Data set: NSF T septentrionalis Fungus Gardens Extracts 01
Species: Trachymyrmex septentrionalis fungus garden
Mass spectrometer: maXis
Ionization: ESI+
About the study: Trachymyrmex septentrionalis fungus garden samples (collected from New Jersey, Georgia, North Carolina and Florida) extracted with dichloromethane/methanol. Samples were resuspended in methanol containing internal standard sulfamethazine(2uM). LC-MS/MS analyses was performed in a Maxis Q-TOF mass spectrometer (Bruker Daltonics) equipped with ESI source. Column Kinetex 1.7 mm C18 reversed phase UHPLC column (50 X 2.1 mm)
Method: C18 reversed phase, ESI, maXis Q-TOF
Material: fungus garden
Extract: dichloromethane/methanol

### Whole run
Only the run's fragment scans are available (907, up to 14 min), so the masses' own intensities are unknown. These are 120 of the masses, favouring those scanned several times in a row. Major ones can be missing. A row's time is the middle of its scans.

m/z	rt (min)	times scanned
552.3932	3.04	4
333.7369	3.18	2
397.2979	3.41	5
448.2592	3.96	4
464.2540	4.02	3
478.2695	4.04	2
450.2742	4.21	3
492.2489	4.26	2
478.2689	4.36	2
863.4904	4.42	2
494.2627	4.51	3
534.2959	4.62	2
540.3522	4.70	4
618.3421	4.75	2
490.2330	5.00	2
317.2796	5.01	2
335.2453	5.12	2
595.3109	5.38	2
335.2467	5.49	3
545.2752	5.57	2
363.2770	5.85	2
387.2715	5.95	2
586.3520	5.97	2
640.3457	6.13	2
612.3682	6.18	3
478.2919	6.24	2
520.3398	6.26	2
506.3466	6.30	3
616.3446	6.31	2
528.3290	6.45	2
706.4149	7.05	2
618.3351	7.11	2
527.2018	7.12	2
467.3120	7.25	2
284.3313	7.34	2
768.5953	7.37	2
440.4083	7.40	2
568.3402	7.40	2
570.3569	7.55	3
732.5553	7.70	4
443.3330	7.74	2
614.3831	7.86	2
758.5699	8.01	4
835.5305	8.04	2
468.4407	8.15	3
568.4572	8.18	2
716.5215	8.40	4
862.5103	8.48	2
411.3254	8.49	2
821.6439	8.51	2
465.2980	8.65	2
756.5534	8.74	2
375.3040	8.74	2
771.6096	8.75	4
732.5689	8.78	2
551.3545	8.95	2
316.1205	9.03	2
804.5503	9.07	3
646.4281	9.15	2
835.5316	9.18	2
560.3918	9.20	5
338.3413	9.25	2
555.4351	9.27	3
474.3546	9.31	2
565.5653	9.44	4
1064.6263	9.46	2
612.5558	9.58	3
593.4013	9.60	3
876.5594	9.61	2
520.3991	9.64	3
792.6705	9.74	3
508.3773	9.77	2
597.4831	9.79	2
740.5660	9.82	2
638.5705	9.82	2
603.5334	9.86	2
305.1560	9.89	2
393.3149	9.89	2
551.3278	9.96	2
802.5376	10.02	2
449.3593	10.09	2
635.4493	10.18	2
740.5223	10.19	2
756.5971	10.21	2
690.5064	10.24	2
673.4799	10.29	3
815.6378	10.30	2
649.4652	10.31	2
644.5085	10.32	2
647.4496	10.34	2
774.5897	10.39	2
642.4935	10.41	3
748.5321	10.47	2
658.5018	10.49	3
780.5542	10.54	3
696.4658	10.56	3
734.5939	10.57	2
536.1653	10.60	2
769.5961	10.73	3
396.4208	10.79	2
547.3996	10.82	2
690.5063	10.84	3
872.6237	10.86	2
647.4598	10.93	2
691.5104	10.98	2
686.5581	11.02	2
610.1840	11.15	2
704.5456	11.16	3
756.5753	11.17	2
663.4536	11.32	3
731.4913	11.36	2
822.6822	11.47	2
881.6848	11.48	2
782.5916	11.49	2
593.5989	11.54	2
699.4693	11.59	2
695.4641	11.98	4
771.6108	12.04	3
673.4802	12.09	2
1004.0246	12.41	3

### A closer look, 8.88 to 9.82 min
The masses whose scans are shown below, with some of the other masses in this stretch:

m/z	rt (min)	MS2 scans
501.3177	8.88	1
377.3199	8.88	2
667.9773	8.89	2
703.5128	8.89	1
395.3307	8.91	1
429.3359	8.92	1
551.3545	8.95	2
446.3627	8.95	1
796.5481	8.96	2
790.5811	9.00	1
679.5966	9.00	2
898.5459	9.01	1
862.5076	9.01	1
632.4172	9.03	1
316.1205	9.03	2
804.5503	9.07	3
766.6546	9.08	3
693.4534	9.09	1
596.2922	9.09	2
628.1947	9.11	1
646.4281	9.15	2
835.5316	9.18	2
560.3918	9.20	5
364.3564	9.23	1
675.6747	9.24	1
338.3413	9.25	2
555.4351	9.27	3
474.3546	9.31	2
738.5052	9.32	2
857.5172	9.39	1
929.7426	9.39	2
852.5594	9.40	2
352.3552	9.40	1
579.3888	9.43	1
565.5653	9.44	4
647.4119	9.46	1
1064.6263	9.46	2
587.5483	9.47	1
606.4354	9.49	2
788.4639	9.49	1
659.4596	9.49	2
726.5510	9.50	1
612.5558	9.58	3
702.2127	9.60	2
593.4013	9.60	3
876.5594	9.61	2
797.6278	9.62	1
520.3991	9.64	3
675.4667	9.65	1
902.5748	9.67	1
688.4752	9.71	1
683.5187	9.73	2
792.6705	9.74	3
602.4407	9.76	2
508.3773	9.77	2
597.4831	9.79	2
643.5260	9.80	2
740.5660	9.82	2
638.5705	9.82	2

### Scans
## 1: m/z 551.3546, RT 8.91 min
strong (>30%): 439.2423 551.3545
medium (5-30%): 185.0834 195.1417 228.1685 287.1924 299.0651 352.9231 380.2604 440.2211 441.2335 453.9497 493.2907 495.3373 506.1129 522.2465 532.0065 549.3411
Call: Best ion formula, uncertain: C29H52NaO8+. This scan alone may not settle the call.

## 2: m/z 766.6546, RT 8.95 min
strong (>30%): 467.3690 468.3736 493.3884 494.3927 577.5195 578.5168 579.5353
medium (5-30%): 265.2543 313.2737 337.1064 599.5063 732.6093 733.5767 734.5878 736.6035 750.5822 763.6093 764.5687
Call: Best ion formula, uncertain: C46H88NO7+. The call may need more than this one scan.

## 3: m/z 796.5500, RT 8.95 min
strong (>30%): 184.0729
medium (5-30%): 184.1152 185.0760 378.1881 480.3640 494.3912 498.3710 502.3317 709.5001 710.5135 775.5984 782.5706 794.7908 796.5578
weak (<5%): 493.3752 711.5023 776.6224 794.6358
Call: Likely the lipid PC 36:5;O (C44H78NO9P, [M+H]+). This scan alone may not settle the call. Estimated probability 0.70.
Fragment ions:
- 710.5135 C40H73NO7P+ loss of C4H6O2
- 498.3710 C28H53NO4P+
- 378.1881 C13H33NO9P+
- 184.0729 C5H15NO4P+

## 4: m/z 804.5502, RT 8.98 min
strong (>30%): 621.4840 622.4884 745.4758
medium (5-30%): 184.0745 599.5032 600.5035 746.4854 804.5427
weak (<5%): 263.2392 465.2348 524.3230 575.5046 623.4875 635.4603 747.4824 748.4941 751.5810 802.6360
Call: The ion is C44H80NNaO8P+. Estimated probability 0.99. Class: Glycerophospholipids.
Fragment ions:
- 804.5427 precursor
- 746.4854 C41H72NaO8P+•
- 745.4758 C41H71NaO8P+ loss of C3H9N

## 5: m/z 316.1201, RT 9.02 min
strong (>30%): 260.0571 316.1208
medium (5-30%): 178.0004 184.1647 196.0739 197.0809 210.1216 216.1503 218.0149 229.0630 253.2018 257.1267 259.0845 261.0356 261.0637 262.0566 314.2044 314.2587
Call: [M+H]+ of C17H18ClN3O, probably Bumetrizole, Cc1cc(-n2nc3ccc(Cl)cc3n2)c(O)c(C(C)(C)C)c1. Estimated probability 0.84. Class: Azoles.
Fragment ions:
- 316.1208 precursor
- 260.0571 C13H11ClN3O+ loss of C4H8
- 216.1503 C13H18N3+ loss of C4HClO
Possible structures for C17H18ClN3O [M+H]+ (probability):
- Bumetrizole, Cc1cc(-n2nc3ccc(Cl)cc3n2)c(O)c(C(C)(C)C)c1: 0.84
- none of these: 0.16

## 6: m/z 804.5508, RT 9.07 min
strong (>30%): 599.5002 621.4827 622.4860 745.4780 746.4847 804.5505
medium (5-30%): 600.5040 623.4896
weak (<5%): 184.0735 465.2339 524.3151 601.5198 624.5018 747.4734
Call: The ion is C44H80NNaO8P+. Estimated probability 0.99. Class: Glycerophospholipids.
Fragment ions:
- 804.5505 precursor
- 746.4847 C41H72NaO8P+•
- 745.4780 C41H71NaO8P+ loss of C3H9N
- 524.3151 C28H47NO6P+

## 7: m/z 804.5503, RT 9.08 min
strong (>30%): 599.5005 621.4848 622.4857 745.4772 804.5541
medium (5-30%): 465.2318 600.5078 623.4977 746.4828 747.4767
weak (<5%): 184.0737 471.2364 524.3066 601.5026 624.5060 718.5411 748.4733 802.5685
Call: A weak lead: PC 36:4, C44H80NO8P, [M+Na]+. Estimated probability 0.55.
Fragment ions:
- 804.5541 precursor
- 745.4772 C41H71NaO8P+ loss of C3H9N
- 600.5078 C33H72NNaO4P+

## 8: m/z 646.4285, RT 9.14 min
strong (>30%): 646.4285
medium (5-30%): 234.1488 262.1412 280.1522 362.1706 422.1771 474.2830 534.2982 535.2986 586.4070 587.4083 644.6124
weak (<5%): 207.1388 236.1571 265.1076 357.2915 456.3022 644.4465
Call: Best ion formula, uncertain: C35H61NNaO8+. Estimated probability 0.58.
Fragment ions:
- 646.4285 precursor
- 586.4070 C33H57NNaO6+ loss of C2H4O2
- 474.2830 C25H41NNaO6+
- 422.1771 C19H29NNaO8+
- 362.1706 C18H27NaO6+•
- 280.1522 C13H23NNaO4+
- 265.1076 C14H17O5+
- 262.1412 C13H21NNaO3+
- 234.1488 C14H20NO2+

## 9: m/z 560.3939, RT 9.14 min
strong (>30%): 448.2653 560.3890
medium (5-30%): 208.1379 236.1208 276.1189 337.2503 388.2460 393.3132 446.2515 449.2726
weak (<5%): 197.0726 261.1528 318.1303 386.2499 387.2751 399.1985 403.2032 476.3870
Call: Ion C31H55NNaO6+, likely [M+Na]+ of C31H55NO6; structure open. This scan alone may not settle the call. Estimated probability 0.71.
Fragment ions:
- 560.3890 precursor
- 449.2726 C23H40NNaO6+•
- 448.2653 C23H39NNaO6+
- 446.2515 C23H37NNaO6+
- 388.2460 C21H35NNaO4+
- 387.2751 C21H39O6+
- 386.2499 C18H37NNaO6+
- 337.2503 C22H34NaO+
- 318.1303 C15H21NNaO5+

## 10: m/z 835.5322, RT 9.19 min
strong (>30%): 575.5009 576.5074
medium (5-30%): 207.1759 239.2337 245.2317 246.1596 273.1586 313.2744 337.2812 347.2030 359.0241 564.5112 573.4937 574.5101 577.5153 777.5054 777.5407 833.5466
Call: Likely the lipid PI 34:2 (C43H79O13P, [M+H]+). This scan alone may not settle the call. Estimated probability 0.70.
Fragment ions:
- 575.5009 C37H67O4+
- 313.2744 C19H37O3+

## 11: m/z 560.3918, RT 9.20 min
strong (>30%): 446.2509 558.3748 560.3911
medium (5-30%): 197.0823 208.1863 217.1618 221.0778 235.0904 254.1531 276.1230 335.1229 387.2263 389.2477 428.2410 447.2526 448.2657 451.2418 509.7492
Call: Best ion formula, uncertain: C31H55NNaO6+. This scan alone may not settle the call.

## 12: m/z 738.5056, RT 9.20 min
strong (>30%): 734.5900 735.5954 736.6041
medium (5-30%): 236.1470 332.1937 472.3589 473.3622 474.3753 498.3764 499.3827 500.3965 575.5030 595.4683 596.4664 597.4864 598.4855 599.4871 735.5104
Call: Best ion formula, uncertain: C41H73NO8P+. Much of the strong signal is not assigned to this ion.

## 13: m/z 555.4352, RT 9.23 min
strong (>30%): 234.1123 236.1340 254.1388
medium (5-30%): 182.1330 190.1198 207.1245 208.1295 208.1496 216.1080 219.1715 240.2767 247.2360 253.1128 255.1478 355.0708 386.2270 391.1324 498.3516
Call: Appears at about the same time as scan 9, and together they fit one molecule, C31H55NO6, as [M+Na]+ there and [M+NH4]+ here. The ion is then C31H59N2O6+.
Fragment ions:
- 255.1478 C16H19N2O+
- 254.1388 C13H20NO4+
- 234.1123 C13H16NO3+
- 207.1245 C12H17NO2+•

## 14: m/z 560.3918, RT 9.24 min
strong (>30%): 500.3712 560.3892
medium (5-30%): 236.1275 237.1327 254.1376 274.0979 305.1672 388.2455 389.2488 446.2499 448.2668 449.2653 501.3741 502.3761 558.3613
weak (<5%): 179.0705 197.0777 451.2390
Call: Ion C31H55NNaO6+, likely [M+Na]+ of C31H55NO6; structure open. Estimated probability 0.79.
Fragment ions:
- 560.3892 precursor
- 500.3712 C29H51NNaO4+ loss of C2H4O2
- 448.2668 C23H39NNaO6+
- 446.2499 C23H37NNaO6+
- 388.2455 C21H35NNaO4+
- 254.1376 C13H20NO4+
- 236.1275 C13H18NO3+
- 197.0777 C8H14NaO4+
- 179.0705 C10H11O3+

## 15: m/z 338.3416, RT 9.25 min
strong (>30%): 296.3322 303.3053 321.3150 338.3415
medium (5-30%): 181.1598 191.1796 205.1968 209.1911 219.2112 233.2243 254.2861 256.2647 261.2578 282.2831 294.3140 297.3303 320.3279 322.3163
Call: The ion is C22H44NO+. This scan alone may not settle the call.

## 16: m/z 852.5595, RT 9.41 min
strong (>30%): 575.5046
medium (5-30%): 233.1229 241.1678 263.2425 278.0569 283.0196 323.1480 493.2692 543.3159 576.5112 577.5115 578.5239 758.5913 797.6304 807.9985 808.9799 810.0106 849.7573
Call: Lipid: PI 34:2 (C43H79O13P, [M+NH4]+). Sum composition; the individual chains are not resolved.
Fragment ions:
- 578.5239 C33H73NO4P+
- 575.5046 C37H67O4+
- 543.3159 C28H47O10+
- 323.1480 C17H23O6+
- 278.0569 C13H13NO4P+

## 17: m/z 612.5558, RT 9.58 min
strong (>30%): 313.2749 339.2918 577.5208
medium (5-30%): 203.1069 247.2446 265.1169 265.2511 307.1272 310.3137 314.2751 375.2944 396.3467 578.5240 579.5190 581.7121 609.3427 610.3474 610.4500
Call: Ion C37H74NO5+, likely [M+NH4]+ of C37H70O5; structure open. Estimated probability 0.99. Class: Glycerolipids.
Fragment ions:
- 577.5208 C37H69O4+ loss of H2O + NH3
- 396.3467 C24H46NO3+
- 313.2749 C19H37O3+
- 265.2511 C18H33O+
- 203.1069 C13H15O2+

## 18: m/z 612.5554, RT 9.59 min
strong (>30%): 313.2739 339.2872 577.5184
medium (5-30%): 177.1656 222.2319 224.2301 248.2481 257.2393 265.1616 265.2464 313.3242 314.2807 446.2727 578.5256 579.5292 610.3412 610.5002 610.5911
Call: The fragments point to diacylglycerol: DG 16:0_18:1, C37H70O5, [M+NH4]+.
Fragment ions:
- 577.5184 C37H69O4+ loss of H2O + NH3
- 313.2739 C19H37O3+

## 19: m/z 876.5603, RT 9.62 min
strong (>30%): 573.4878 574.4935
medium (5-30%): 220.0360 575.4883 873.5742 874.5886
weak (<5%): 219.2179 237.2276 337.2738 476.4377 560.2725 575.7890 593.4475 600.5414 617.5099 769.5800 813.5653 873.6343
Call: Best ion formula, uncertain: C45H83NO13P+. This scan alone may not settle the call. Estimated probability 0.74.
Fragment ions:
- 769.5800 C44H81O10+
- 575.4883 C33H67O7+
- 573.4878 C37H65O4+
- 220.0360 C7H11NO5P+

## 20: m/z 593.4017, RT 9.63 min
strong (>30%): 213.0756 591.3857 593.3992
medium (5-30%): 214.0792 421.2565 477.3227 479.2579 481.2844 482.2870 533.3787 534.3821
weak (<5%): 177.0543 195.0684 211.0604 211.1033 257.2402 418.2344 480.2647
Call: Best ion formula, uncertain: C32H58NaO8+. This scan alone may not settle the call.

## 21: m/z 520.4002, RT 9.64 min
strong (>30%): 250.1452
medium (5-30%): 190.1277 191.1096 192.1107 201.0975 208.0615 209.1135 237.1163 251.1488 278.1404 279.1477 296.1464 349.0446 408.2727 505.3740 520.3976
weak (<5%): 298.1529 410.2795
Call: Best ion formula, uncertain: C31H54NO5+. This scan alone may not settle the call.

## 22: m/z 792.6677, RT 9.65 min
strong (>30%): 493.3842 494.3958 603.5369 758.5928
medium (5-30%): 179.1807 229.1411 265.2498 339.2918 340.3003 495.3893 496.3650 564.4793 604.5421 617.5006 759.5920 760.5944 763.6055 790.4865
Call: Best ion formula, uncertain: C48H90NO7+.

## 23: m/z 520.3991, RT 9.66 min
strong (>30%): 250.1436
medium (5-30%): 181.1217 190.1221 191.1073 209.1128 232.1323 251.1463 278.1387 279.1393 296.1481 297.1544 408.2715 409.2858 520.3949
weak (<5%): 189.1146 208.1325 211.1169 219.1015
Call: Best ion formula, uncertain: C31H54NO5+. This scan alone may not settle the call. Estimated probability 0.74.
Fragment ions:
- 520.3949 precursor
- 296.1481 C15H22NO5+
- 278.1387 C15H20NO4+
- 250.1436 C14H20NO3+
- 232.1323 C14H18NO2+
- 191.1073 C12H15O2+
- 190.1221 C12H16NO+
- 181.1217 C11H17O2+

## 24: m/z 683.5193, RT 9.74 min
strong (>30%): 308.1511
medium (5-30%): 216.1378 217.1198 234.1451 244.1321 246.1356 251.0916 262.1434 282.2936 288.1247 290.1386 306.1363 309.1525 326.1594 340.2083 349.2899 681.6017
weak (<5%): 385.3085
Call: Best ion formula, uncertain: C38H71N2O8+. This ion alone may not settle the call. Estimated probability 0.74.
Fragment ions:
- 349.2899 C26H37+
- 326.1594 C16H24NO6+
- 308.1511 C19H20N2O2+•
- 290.1386 C16H20NO4+
- 262.1434 C15H20NO3+
- 251.0916 C13H15O5+
- 244.1321 C15H18NO2+
- 216.1378 C14H18NO+

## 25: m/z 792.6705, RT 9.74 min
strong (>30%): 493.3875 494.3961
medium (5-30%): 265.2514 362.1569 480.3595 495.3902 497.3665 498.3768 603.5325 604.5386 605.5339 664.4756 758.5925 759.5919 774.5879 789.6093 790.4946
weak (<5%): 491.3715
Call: Best ion formula, uncertain: C48H90NO7+.
Fragment ions:
- 605.5339 C35H73O7+
- 603.5325 C39H71O4+
- 498.3768 C28H52NO6+
- 494.3961 C30H54O5+•
- 493.3875 C30H53O5+
- 491.3715 C30H51O5+
- 265.2514 C18H33O+

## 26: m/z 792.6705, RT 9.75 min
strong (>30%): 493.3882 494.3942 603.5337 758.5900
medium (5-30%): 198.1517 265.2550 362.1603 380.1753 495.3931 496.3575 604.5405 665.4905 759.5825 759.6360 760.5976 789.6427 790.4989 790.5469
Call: Best ion formula, uncertain: C48H90NO7+.
Fragment ions:
- 604.5405 C39H72O4+•
- 603.5337 C39H71O4+
- 493.3882 C30H53O5+

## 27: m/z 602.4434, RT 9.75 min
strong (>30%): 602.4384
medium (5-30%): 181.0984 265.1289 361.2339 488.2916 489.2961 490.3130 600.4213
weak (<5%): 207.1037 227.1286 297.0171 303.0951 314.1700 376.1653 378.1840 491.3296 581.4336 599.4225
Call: Best ion formula, uncertain: C36H60NO6+. This scan alone may not settle the call.

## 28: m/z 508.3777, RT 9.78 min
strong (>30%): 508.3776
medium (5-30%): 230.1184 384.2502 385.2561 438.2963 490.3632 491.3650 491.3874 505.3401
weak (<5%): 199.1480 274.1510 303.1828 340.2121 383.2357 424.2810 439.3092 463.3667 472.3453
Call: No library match. Candidate ion formulas, none certain: C26H55NO6P+ 0.61. If right, neutral C26H54NO6P, [M+H]+. Under C26H55NO6P+: assigned ions: 490.3632 C26H53NO5P+, 438.2963 C21H45NO6P+, 424.2810 C20H43NO6P+, 384.2502 C17H39NO6P+, 199.1480 C15H19+.

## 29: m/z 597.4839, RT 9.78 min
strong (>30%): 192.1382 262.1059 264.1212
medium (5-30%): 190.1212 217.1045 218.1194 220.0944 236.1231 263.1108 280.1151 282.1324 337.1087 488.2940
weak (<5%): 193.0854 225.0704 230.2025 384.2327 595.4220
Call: Best ion formula, uncertain: C34H65N2O6+. This ion alone may not settle the call.

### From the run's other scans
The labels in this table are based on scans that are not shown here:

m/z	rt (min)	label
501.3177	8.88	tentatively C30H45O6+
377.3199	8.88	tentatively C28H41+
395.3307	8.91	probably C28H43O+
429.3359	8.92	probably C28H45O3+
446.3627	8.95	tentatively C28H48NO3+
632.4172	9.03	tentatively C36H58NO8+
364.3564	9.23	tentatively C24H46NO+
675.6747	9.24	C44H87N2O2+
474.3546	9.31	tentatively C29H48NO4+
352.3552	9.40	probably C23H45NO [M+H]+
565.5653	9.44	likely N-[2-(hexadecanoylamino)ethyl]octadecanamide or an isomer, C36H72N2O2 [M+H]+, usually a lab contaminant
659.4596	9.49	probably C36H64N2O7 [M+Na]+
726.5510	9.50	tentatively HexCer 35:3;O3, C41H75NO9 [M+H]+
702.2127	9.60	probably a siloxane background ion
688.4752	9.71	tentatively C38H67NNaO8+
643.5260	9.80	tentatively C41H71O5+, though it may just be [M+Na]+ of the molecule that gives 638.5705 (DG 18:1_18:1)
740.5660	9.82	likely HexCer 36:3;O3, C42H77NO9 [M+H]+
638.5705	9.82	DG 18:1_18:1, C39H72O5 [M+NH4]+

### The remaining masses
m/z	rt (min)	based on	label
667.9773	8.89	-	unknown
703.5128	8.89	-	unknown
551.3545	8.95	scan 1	tentatively C29H52NaO8+
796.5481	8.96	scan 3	likely PC 36:5;O, C44H78NO9P [M+H]+
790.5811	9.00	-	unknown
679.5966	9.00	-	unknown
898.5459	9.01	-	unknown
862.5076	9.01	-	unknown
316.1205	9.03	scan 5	likely Bumetrizole, C17H18ClN3O [M+H]+, usually a lab contaminant
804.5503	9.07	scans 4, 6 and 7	tentatively PC 36:4, C44H80NO8P [M+Na]+
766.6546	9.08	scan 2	tentatively C46H88NO7+
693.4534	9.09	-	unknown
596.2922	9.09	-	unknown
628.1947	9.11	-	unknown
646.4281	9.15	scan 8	tentatively C35H61NNaO8+
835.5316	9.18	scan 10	likely PI 34:2, C43H79O13P [M+H]+
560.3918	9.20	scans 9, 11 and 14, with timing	probably [M+Na]+ of the molecule that gives 555.4351 (C31H55NO6)
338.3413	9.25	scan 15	probably C22H44NO+
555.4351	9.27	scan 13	probably C31H55NO6 [M+NH4]+
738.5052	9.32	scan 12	tentatively C41H73NO8P+ (the spectrum may be mixed)
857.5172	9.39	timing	probably [M+Na]+ of the molecule that gives 852.5594 (PI 34:2)
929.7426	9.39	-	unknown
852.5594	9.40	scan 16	PI 34:2, C43H79O13P [M+NH4]+
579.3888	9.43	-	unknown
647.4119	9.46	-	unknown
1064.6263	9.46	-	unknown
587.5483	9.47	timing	probably [M+Na]+ of the molecule that gives 565.5653 (likely N-[2-(hexadecanoylamino)ethyl]octadecanamide or an isomer), usually a lab contaminant
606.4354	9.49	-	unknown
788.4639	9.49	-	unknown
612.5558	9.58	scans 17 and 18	DG 16:0_18:1, C37H70O5 [M+NH4]+
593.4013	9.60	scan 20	tentatively C32H58NaO8+
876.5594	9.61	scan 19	tentatively C45H83NO13P+
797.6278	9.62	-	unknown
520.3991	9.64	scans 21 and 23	tentatively C31H54NO5+
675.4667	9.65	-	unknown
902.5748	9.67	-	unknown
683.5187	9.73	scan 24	tentatively C38H71N2O8+
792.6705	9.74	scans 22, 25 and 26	tentatively C48H90NO7+
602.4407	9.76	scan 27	tentatively C36H60NO6+
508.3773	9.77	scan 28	unknown
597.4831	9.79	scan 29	tentatively C34H65N2O6+

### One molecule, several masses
- At 9.27 min, 2 masses probably come from one molecule, C31H55NO6: 555.4351 [M+NH4]+ and 560.3918 [M+Na]+.
- At 9.40 min, 2 masses probably come from one molecule, PI 34:2 (C43H79O13P): 852.5594 [M+NH4]+ and 857.5172 [M+Na]+.
- At 9.44 min, 2 masses probably come from one molecule, likely N-[2-(hexadecanoylamino)ethyl]octadecanamide or an isomer (C36H72N2O2), usually a lab contaminant: 565.5653 [M+H]+ and 587.5483 [M+Na]+.